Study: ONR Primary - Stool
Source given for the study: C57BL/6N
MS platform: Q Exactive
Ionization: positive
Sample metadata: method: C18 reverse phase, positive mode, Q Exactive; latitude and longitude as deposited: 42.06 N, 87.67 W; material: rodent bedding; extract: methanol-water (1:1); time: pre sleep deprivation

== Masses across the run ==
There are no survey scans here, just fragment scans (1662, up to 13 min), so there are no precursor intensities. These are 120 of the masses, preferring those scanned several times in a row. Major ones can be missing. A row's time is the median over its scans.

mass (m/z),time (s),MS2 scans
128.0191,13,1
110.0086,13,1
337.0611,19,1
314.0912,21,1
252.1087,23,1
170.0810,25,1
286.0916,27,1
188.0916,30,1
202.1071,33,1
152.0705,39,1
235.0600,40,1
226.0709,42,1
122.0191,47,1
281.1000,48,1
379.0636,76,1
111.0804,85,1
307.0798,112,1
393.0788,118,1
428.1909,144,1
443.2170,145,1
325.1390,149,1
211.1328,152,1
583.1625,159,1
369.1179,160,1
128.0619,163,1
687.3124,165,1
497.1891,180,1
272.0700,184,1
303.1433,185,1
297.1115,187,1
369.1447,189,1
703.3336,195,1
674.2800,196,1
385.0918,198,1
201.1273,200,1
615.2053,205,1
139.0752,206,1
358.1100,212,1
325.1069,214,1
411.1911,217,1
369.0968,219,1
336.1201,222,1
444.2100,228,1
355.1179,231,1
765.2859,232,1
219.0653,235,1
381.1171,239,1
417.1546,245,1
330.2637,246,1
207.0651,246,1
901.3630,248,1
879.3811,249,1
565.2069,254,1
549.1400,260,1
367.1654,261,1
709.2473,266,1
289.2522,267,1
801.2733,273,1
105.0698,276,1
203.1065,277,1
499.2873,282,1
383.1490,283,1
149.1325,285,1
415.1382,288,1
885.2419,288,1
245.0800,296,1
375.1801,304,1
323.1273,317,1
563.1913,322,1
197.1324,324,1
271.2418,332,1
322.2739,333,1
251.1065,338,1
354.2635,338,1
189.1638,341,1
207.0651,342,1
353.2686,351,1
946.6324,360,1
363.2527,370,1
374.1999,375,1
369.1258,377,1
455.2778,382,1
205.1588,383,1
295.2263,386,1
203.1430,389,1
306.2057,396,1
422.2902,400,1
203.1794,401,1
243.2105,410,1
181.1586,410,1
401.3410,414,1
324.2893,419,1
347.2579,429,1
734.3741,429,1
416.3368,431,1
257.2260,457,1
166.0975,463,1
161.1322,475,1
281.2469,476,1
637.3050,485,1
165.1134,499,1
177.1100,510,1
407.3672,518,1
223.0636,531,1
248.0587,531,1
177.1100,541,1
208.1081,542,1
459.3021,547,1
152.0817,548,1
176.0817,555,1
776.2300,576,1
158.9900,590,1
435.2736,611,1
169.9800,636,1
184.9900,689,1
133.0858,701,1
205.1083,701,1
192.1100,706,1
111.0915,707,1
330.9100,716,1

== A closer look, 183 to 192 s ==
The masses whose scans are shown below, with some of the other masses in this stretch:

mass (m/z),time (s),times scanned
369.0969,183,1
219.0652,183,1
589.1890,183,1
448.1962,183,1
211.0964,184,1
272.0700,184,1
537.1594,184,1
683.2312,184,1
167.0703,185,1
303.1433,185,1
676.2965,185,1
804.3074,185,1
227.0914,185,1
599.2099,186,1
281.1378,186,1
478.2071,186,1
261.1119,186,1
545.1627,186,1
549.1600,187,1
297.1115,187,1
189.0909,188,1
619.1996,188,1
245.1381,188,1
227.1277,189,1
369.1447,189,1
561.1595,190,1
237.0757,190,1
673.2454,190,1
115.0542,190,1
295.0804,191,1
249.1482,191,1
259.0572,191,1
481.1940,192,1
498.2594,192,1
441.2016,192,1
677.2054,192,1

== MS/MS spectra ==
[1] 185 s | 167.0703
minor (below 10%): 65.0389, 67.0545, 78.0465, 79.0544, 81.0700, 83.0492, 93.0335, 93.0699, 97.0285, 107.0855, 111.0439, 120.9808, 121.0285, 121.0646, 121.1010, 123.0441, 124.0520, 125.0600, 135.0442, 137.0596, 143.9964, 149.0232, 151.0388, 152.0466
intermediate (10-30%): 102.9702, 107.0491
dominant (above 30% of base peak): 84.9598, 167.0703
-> Composition C9H11O3+; not identified further. A better scan would help confirm this.

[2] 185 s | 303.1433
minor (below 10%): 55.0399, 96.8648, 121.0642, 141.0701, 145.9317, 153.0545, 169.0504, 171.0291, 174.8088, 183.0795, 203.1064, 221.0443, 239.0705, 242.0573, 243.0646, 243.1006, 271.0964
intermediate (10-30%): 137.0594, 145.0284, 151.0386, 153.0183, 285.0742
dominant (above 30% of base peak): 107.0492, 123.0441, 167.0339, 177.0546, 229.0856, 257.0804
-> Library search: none. Formula candidates: C14H23O7+ 0.48. By mass alone: 171.0291 C7H7O5+, 123.0441 C7H7O2+, 107.0492 C7H7O+.

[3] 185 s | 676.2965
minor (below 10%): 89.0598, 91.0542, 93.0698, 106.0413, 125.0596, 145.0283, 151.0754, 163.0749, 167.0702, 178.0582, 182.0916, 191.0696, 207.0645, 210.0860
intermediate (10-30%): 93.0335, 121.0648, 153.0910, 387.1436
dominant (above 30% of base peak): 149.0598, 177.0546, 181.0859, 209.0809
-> Likely formula C34H42O13 ([M+NH4]+, ion C34H46NO13+).
Annotated peaks:
  93.0335 C6H5O+
  93.0698 C7H9+
  121.0648 C8H9O+
  125.0596 C7H9O2+
  145.0283 C9H5O2+
  149.0598 C9H9O2+
  153.0910 C9H13O2+
  177.0546 C10H9O3+
  181.0859 C10H13O3+
  209.0809 C11H13O4+
  387.1436 C21H23O7+

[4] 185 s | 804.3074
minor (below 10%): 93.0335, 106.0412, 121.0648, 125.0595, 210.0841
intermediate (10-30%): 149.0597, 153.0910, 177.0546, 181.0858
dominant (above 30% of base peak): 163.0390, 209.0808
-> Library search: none. Formula: undetermined. By mass alone: 153.0910 C9H13O2+, 125.0595 C7H9O2+, 121.0648 C8H9O+, 93.0335 C6H5O+.

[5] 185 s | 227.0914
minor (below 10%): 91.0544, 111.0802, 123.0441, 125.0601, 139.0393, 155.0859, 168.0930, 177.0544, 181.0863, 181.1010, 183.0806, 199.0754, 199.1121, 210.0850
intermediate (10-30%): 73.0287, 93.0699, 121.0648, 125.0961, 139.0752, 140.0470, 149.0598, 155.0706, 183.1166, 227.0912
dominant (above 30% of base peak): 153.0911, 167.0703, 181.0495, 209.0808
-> Likely formula C11H14O5 ([M+H]+, ion C11H15O5+).
Annotated peaks:
  73.0287 C3H5O2+ loss of C8H10O3
  93.0699 C7H9+ loss of C4H6O5
  111.0802 C7H11O+ loss of C4H4O4
  121.0648 C8H9O+ loss of C3H6O4
  125.0601 C7H9O2+ loss of C4H6O3
  125.0961 C8H13O+ loss of C3H2O4
  139.0752 C8H11O2+ loss of C3H4O3
  140.0470 C7H8O3+•
  149.0598 C9H9O2+ loss of C2H6O3
  153.0911 C9H13O2+ loss of C2H2O3
  155.0706 C8H11O3+ loss of C3H4O2
  167.0703 C9H11O3+ loss of C2H4O2
  177.0544 C10H9O3+
  181.0495 C9H9O4+ loss of C2H6O
  181.0863 C10H13O3+ loss of CH2O2
  209.0808 C11H13O4+ loss of H2O
  227.0912 C11H15O5+ precursor
Candidates for C11H14O5 [M+H]+, with the chance of each:
  7% 3-hydroxy-1-(2-hydroxy-4,5-dimethoxyphenyl)propan-1-one, COc1cc(O)c(C(=O)CCO)cc1OC
  6% COc1cc(C(=O)CCO)cc(OC)c1O
  87% something else

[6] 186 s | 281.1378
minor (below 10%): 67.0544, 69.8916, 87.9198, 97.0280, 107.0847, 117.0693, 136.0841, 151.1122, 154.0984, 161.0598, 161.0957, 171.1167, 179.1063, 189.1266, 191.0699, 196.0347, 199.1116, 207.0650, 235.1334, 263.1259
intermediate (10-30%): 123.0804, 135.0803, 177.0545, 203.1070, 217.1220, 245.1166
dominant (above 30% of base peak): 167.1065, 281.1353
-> Likely formula C15H20O5 ([M+H]+, ion C15H21O5+).
Annotated peaks:
  67.0544 C5H7+
  97.0280 C5H5O2+ loss of C10H16O3
  107.0847 C8H11+ loss of C7H10O5
  117.0693 C9H9+ loss of C6H12O5
  123.0804 C8H11O+ loss of C7H10O4
  135.0803 C9H11O+ loss of C6H10O4
  151.1122 C10H15O+ loss of C5H6O4
  161.0598 C10H9O2+ loss of C5H12O3
  161.0957 C11H13O+ loss of C4H8O4
  167.1065 C10H15O2+ loss of C5H6O3
  171.1167 C13H15+ loss of C2H6O5
  177.0545 C10H9O3+ loss of C5H12O2
  179.1063 C11H15O2+ loss of C4H6O3
  189.1266 C13H17O+ loss of C2H4O4
  191.0699 C11H11O3+ loss of C4H10O2
  199.1116 C14H15O+
  203.1070 C13H15O2+ loss of C2H6O3
  207.0650 C11H11O4+ loss of C4H10O
  217.1220 C14H17O2+ loss of CH2O2 + H2O
  235.1334 C14H19O3+ loss of CH2O2
  245.1166 C15H17O3+ loss of 2 H2O
  281.1353 C15H21O5+ precursor

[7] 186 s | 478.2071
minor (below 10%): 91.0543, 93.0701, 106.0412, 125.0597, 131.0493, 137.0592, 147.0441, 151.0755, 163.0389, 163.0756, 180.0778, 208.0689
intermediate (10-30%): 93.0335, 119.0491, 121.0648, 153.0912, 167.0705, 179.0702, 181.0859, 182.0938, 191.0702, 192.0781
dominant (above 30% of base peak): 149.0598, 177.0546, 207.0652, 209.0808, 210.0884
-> Best ion formula, uncertain: C24H32NO9+.
Annotated peaks:
  91.0543 C7H7+
  93.0335 C6H5O+
  119.0491 C8H7O+
  121.0648 C8H9O+
  125.0597 C7H9O2+
  149.0598 C9H9O2+
  151.0755 C9H11O2+
  153.0912 C9H13O2+
  167.0705 C9H11O3+
  177.0546 C10H9O3+
  179.0702 C10H11O3+
  181.0859 C10H13O3+
  182.0938 C10H14O3+•
  191.0702 C11H11O3+
  192.0781 C11H12O3+•
  207.0652 C11H11O4+
  209.0808 C11H13O4+
  210.0884 C11H14O4+•

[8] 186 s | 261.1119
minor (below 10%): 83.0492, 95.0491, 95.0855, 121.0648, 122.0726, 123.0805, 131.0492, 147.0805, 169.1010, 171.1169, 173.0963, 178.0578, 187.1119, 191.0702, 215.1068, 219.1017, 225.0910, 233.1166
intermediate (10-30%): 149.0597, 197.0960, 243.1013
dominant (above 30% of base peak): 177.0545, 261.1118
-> Composition C15H17O4+; not identified further.
Annotated peaks:
  83.0492 C5H7O+ loss of C10H10O3
  123.0805 C8H11O+ loss of C7H6O3
  149.0597 C9H9O2+ loss of C6H8O2
  169.1010 C13H13+ loss of C2H4O4
  177.0545 C10H9O3+ loss of C5H8O
  197.0960 C14H13O+ loss of CH2O2 + H2O
  215.1068 C14H15O2+ loss of CH2O2
  219.1017 C13H15O3+ loss of C2H2O
  225.0910 C15H13O2+ loss of 2 H2O
  233.1166 C14H17O3+ loss of CO
  243.1013 C15H15O3+ loss of H2O
  261.1118 C15H17O4+ precursor

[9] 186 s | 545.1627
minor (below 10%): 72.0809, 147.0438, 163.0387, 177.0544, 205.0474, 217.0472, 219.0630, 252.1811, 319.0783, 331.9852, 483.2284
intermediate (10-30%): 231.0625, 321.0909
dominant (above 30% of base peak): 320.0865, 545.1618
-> Best ion formula, uncertain: C25H30NaO12+.
Annotated peaks:
  177.0544 C10H9O3+
  205.0474 C9H10NaO4+
  217.0472 C10H10NaO4+
  231.0625 C11H12NaO4+
  320.0865 C14H17NaO7+•
  545.1618 C25H30NaO12+ precursor

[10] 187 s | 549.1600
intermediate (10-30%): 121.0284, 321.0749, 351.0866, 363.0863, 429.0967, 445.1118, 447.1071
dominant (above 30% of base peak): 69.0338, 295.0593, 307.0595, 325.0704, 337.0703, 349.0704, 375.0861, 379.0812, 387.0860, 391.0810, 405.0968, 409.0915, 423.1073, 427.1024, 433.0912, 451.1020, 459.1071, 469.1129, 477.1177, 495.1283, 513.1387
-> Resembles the [M+H]+ spectrum of Isoviolanthin (CC1OC(c2c(O)c(C3OC(CO)C(O)C(O)C3O)c3oc(-c4ccc(O)cc4)cc(=O)c3c2O)C(O)C(O)C1O, m/z 579.1708); the precursor differs by -CH2O. 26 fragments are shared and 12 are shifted. Ion C26H29O13+, neutral C26H28O13. The formula is firmer than the structure.
Annotated peaks:
  69.0338 C4H5O+
  121.0284 C7H5O2+
  295.0593 C17H11O5+
  307.0595 C18H11O5+
  321.0749 C19H13O5+
  325.0704 C18H13O6+
  337.0703 C19H13O6+
  351.0866 C20H15O6+ loss of C6H14O7
  387.0860 C23H15O6+
  405.0968 C23H17O7+
  423.1073 C23H19O8+
  427.1024 C22H19O9+ loss of C4H10O4
  429.0967 C25H17O7+
  433.0912 C24H17O8+
  445.1118 C22H21O10+ loss of C4H8O3
  447.1071 C25H19O8+
  451.1020 C24H19O9+
  459.1071 C26H19O8+
  469.1129 C24H21O10+
  477.1177 C26H21O9+
  495.1283 C26H23O10+ loss of 3 H2O
  513.1387 C26H25O11+ loss of 2 H2O

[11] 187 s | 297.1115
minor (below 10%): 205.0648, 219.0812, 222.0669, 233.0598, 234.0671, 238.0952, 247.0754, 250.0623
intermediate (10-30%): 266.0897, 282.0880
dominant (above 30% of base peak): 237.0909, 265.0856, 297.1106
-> Likely formula C18H16O4 ([M+H]+, ion C18H17O4+).
Annotated peaks:
  205.0648 C15H9O+ loss of C3H8O3
  233.0598 C16H9O2+
  237.0909 C16H13O2+ loss of C2H4O2
  247.0754 C17H11O2+
  265.0856 C17H13O3+ loss of CH4O
  282.0880 C17H14O4+•
  297.1106 C18H17O4+ precursor
Candidates for C18H16O4 [M+H]+, with the chance of each:
  50% 5-(4-hydroxy-3-methoxyphenyl)-3-methoxynaphthalen-2-ol, COc1cc(-c2cccc3cc(O)c(OC)cc23)ccc1O
  9% 2,3-dimethoxy-6-phenylnaphthalene-1,4-diol, COc1c(OC)c(O)c2cc(-c3ccccc3)ccc2c1O
  7% 8-(4-hydroxy-3-methoxyphenyl)-3-methoxynaphthalen-2-ol, COc1cc(-c2cccc3cc(OC)c(O)cc23)ccc1O
  34% something else

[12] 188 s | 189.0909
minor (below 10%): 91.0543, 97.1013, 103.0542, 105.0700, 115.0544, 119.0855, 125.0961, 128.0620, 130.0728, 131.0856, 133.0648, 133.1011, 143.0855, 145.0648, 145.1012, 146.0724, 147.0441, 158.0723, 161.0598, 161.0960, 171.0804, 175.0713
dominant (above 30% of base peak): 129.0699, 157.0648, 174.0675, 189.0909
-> Composition C12H13O2+; not identified further.
Annotated peaks:
  105.0700 C8H9+ loss of C4H4O2
  128.0620 C10H8+•
  129.0699 C10H9+ loss of C2H4O2
  131.0856 C10H11+ loss of C2H2O2
  133.0648 C9H9O+ loss of C3H4O
  143.0855 C11H11+ loss of CH2O2
  157.0648 C11H9O+ loss of CH4O
  161.0598 C10H9O2+ loss of C2H4
  161.0960 C11H13O+ loss of CO
  174.0675 C11H10O2+•
  189.0909 C12H13O2+ precursor

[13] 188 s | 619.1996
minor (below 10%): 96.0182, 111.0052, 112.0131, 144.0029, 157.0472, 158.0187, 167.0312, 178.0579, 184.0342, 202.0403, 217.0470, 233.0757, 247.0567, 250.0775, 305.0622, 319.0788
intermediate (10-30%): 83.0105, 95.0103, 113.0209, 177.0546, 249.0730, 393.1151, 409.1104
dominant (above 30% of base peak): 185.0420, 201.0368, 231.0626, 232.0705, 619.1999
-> Likely formula C28H36O14 ([M+Na]+, ion C28H36NaO14+).
Annotated peaks:
  83.0105 C2H4NaO2+
  95.0103 C3H4NaO2+
  111.0052 C3H4NaO3+
  113.0209 C3H6NaO3+
  157.0472 C5H10NaO4+
  167.0312 C6H8NaO4+
  177.0546 C10H9O3+
  185.0420 C6H10NaO5+
  201.0368 C6H10NaO6+
  217.0470 C10H10NaO4+
  231.0626 C11H12NaO4+
  232.0705 C11H13NaO4+•
  247.0567 C11H12NaO5+
  249.0730 C11H14NaO5+
  305.0622 C13H14NaO7+
  319.0788 C14H16NaO7+
  393.1151 C17H22NaO9+
  409.1104 C17H22NaO10+
  619.1999 C28H36NaO14+ precursor

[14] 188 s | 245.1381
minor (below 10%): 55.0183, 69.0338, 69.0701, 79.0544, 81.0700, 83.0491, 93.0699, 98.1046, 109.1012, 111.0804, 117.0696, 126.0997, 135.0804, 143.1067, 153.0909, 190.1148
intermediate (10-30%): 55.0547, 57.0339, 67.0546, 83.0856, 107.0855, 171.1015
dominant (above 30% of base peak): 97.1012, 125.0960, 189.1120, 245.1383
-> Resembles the [M+H]+ spectrum of Diethyl 2-methyl-3-oxosuccinate (CCOC(=O)C(=O)C(C)C(=O)OCC, m/z 203.0914); the precursor differs by +C3H6. (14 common, 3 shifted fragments) Formula C12H20O5, [M+H]+. The scaffold is a hypothesis.
Annotated peaks:
  55.0547 C4H7+ loss of C8H14O5
  57.0339 C3H5O+ loss of C9H16O4
  67.0546 C5H7+ loss of C7H14O5
  69.0338 C4H5O+ loss of C8H16O4
  69.0701 C5H9+ loss of C7H12O5
  79.0544 C6H7+ loss of C6H14O5
  81.0700 C6H9+ loss of C6H12O5
  83.0856 C6H11+ loss of C6H10O5
  93.0699 C7H9+ loss of C5H12O5
  97.1012 C7H13+ loss of C5H8O5
  107.0855 C8H11+ loss of C4H10O5
  109.1012 C8H13+ loss of C4H8O5
  111.0804 C7H11O+ loss of C5H10O4
  125.0960 C8H13O+ loss of C4H8O4
  135.0804 C9H11O+
  153.0909 C9H13O2+ loss of C3H8O3
  171.1015 C9H15O3+ loss of C3H6O2
  189.1120 C9H17O4+ loss of C3H4O
  245.1383 C12H21O5+ precursor

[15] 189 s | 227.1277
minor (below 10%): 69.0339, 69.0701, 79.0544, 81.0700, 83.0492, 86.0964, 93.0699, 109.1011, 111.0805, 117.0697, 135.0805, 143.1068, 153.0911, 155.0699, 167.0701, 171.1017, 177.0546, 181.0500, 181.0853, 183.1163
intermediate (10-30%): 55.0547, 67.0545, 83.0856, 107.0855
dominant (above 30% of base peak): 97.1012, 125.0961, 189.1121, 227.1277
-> Elutes with scan 14, and together they fit one molecule, C12H20O5, as [M+H]+ there and [M+H-H2O]+ here. So this ion is probably C12H19O4+.
Annotated peaks:
  55.0547 C4H7+ loss of C8H12O4
  67.0545 C5H7+ loss of C7H12O4
  69.0339 C4H5O+ loss of C8H14O3
  69.0701 C5H9+ loss of C7H10O4
  79.0544 C6H7+ loss of C6H12O4
  81.0700 C6H9+ loss of C6H10O4
  83.0856 C6H11+ loss of C6H8O4
  93.0699 C7H9+ loss of C5H10O4
  97.1012 C7H13+ loss of C5H6O4
  107.0855 C8H11+ loss of C4H8O4
  109.1011 C8H13+ loss of C4H6O4
  117.0697 C9H9+
  125.0961 C8H13O+ loss of C4H6O3
  135.0805 C9H11O+ loss of C3H8O3
  143.1068 C8H15O2+ loss of C4H4O2
  153.0911 C9H13O2+ loss of C3H6O2
  155.0699 C8H11O3+ loss of C4H8O
  167.0701 C9H11O3+ loss of C3H8O
  171.1017 C9H15O3+ loss of C3H4O
  189.1121 C9H17O4+ loss of C3H2
  227.1277 C12H19O4+ precursor

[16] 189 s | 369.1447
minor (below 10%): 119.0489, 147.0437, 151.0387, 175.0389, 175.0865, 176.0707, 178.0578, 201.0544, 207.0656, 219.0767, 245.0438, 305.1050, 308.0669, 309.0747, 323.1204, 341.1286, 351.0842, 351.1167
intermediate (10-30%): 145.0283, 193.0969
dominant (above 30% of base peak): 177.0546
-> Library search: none. Formula candidates: C20H21N2O5+ 0.40.

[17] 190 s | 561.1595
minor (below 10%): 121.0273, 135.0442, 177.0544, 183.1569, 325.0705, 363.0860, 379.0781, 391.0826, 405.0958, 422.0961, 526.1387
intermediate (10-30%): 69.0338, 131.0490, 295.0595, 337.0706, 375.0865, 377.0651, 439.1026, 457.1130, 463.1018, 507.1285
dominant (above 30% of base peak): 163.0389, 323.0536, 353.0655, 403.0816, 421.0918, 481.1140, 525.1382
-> Likely formula C27H28O13 ([M+H]+, ion C27H29O13+). Class: Flavonoids.
Annotated peaks:
  69.0338 C4H5O+
  131.0490 C9H7O+
  135.0442 C8H7O2+
  163.0389 C9H7O3+
  177.0544 C10H9O3+
  295.0595 C17H11O5+
  325.0705 C18H13O6+
  337.0706 C19H13O6+
  353.0655 C19H13O7+
  363.0860 C21H15O6+ loss of C6H14O7
  439.1026 C23H19O9+ loss of C4H10O4
  457.1130 C23H21O10+ loss of C4H8O3
  463.1018 C25H19O9+
  481.1140 C25H21O10+
  507.1285 C27H23O10+ loss of 3 H2O
  525.1382 C27H25O11+ loss of 2 H2O

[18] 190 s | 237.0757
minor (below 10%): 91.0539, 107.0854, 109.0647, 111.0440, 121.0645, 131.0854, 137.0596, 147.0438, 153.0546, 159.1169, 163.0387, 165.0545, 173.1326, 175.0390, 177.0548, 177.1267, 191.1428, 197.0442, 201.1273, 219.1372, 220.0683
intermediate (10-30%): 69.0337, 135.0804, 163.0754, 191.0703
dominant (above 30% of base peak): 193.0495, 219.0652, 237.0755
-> Tentatively Radicinin, CC=Cc1cc2c(c(=O)o1)C(=O)C(O)C(C)O2 (C12H12O5, [M+H]+). Class: Organooxygen compounds.
Annotated peaks:
  69.0337 C4H5O+ loss of C8H8O4
  135.0804 C9H11O+ loss of C3H2O4
  137.0596 C8H9O2+ loss of C4H4O3
  147.0438 C9H7O2+ loss of C3H6O3
  163.0754 C10H11O2+ loss of C2H2O3
  177.0548 C10H9O3+ loss of C2H4O2
  191.0703 C11H11O3+ loss of CH2O2
  193.0495 C10H9O4+ loss of C2H4O
  219.0652 C12H11O4+ loss of H2O
  237.0755 C12H13O5+ precursor
Candidates for C12H12O5 [M+H]+, with the chance of each:
  63% Radicinin, CC=Cc1cc2c(c(=O)o1)C(=O)C(O)C(C)O2
  37% something else

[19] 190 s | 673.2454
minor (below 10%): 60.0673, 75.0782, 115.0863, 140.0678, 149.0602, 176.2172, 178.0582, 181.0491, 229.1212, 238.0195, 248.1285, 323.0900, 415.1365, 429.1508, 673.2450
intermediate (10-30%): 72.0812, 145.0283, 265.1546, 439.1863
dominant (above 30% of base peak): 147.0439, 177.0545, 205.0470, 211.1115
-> Likely formula C32H42O14 ([M+Na]+, ion C32H42NaO14+). A better scan would help confirm this.
Annotated peaks:
  145.0283 C9H5O2+
  147.0439 C9H7O2+
  177.0545 C10H9O3+
  181.0491 C9H9O4+
  205.0470 C9H10NaO4+
  211.1115 C15H15O+
  323.0900 C17H16NaO5+
  415.1365 C20H24NaO8+
  429.1508 C21H26NaO8+
  673.2450 C32H42NaO14+ precursor
Candidates for C32H42O14 [M+Na]+, with the chance of each:
  31% COc1cc(C(O)C(CO)Oc2c(OC)cc(C(O)C(CO)Oc3c(OC)cc(CC(O)CO)cc3OC)cc2OC)ccc1O
  5% COc1cc(C(O)C(CO)Oc2c(OC)cc(C(O)C(CO)Oc3c(OC)cc(C(C)O)cc3OC)cc2OC)cc(OC)c1O (in silico)
  64% something else

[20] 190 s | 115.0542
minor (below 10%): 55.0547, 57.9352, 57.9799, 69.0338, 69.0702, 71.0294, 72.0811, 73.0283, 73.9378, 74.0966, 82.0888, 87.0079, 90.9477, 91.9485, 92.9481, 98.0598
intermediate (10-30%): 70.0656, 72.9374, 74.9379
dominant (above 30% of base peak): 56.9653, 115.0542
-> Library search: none. Formula: undetermined.

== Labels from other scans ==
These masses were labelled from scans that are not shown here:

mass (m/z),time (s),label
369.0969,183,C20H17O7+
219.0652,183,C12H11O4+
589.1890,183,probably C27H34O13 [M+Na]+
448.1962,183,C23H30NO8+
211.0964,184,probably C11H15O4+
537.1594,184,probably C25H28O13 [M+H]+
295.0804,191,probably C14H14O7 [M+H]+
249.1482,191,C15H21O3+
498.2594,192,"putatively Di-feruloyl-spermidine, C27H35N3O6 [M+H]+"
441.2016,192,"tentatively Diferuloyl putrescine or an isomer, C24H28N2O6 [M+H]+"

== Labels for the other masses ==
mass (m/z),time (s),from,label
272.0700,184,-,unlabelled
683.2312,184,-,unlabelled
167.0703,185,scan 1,probably C9H11O3+
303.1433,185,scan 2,unlabelled
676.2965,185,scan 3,probably C34H42O13 [M+NH4]+
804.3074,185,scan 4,unlabelled
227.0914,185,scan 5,probably C11H14O5 [M+H]+
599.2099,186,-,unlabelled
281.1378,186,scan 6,probably C15H20O5 [M+H]+
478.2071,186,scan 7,tentatively C24H32NO9+
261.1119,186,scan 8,C15H17O4+
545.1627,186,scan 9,tentatively C25H30NaO12+
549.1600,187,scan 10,probably C26H28O13 [M+H]+
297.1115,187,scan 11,probably C18H16O4 [M+H]+
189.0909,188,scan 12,C12H13O2+
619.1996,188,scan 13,probably C28H36O14 [M+Na]+
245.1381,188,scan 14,probably C12H20O5 [M+H]+
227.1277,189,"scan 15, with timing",probably [M+H-H2O]+ of the molecule that gives 245.1381 (C12H20O5)
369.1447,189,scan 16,unlabelled
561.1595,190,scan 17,probably C27H28O13 [M+H]+
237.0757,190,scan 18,"tentatively Radicinin, C12H12O5 [M+H]+"
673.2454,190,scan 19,probably C32H42O14 [M+Na]+
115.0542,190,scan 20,unlabelled
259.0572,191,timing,probably [M+Na]+ of the molecule that gives 237.0757 (tentatively Radicinin)
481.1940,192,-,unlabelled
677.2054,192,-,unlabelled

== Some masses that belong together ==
- At 188 s, 2 masses probably come from one molecule, C12H20O5: 245.1381 [M+H]+ and 227.1277 [M+H-H2O]+.
- At 190 s, 2 masses probably come from one molecule, tentatively Radicinin (C12H12O5): 237.0757 [M+H]+ and 259.0572 [M+Na]+.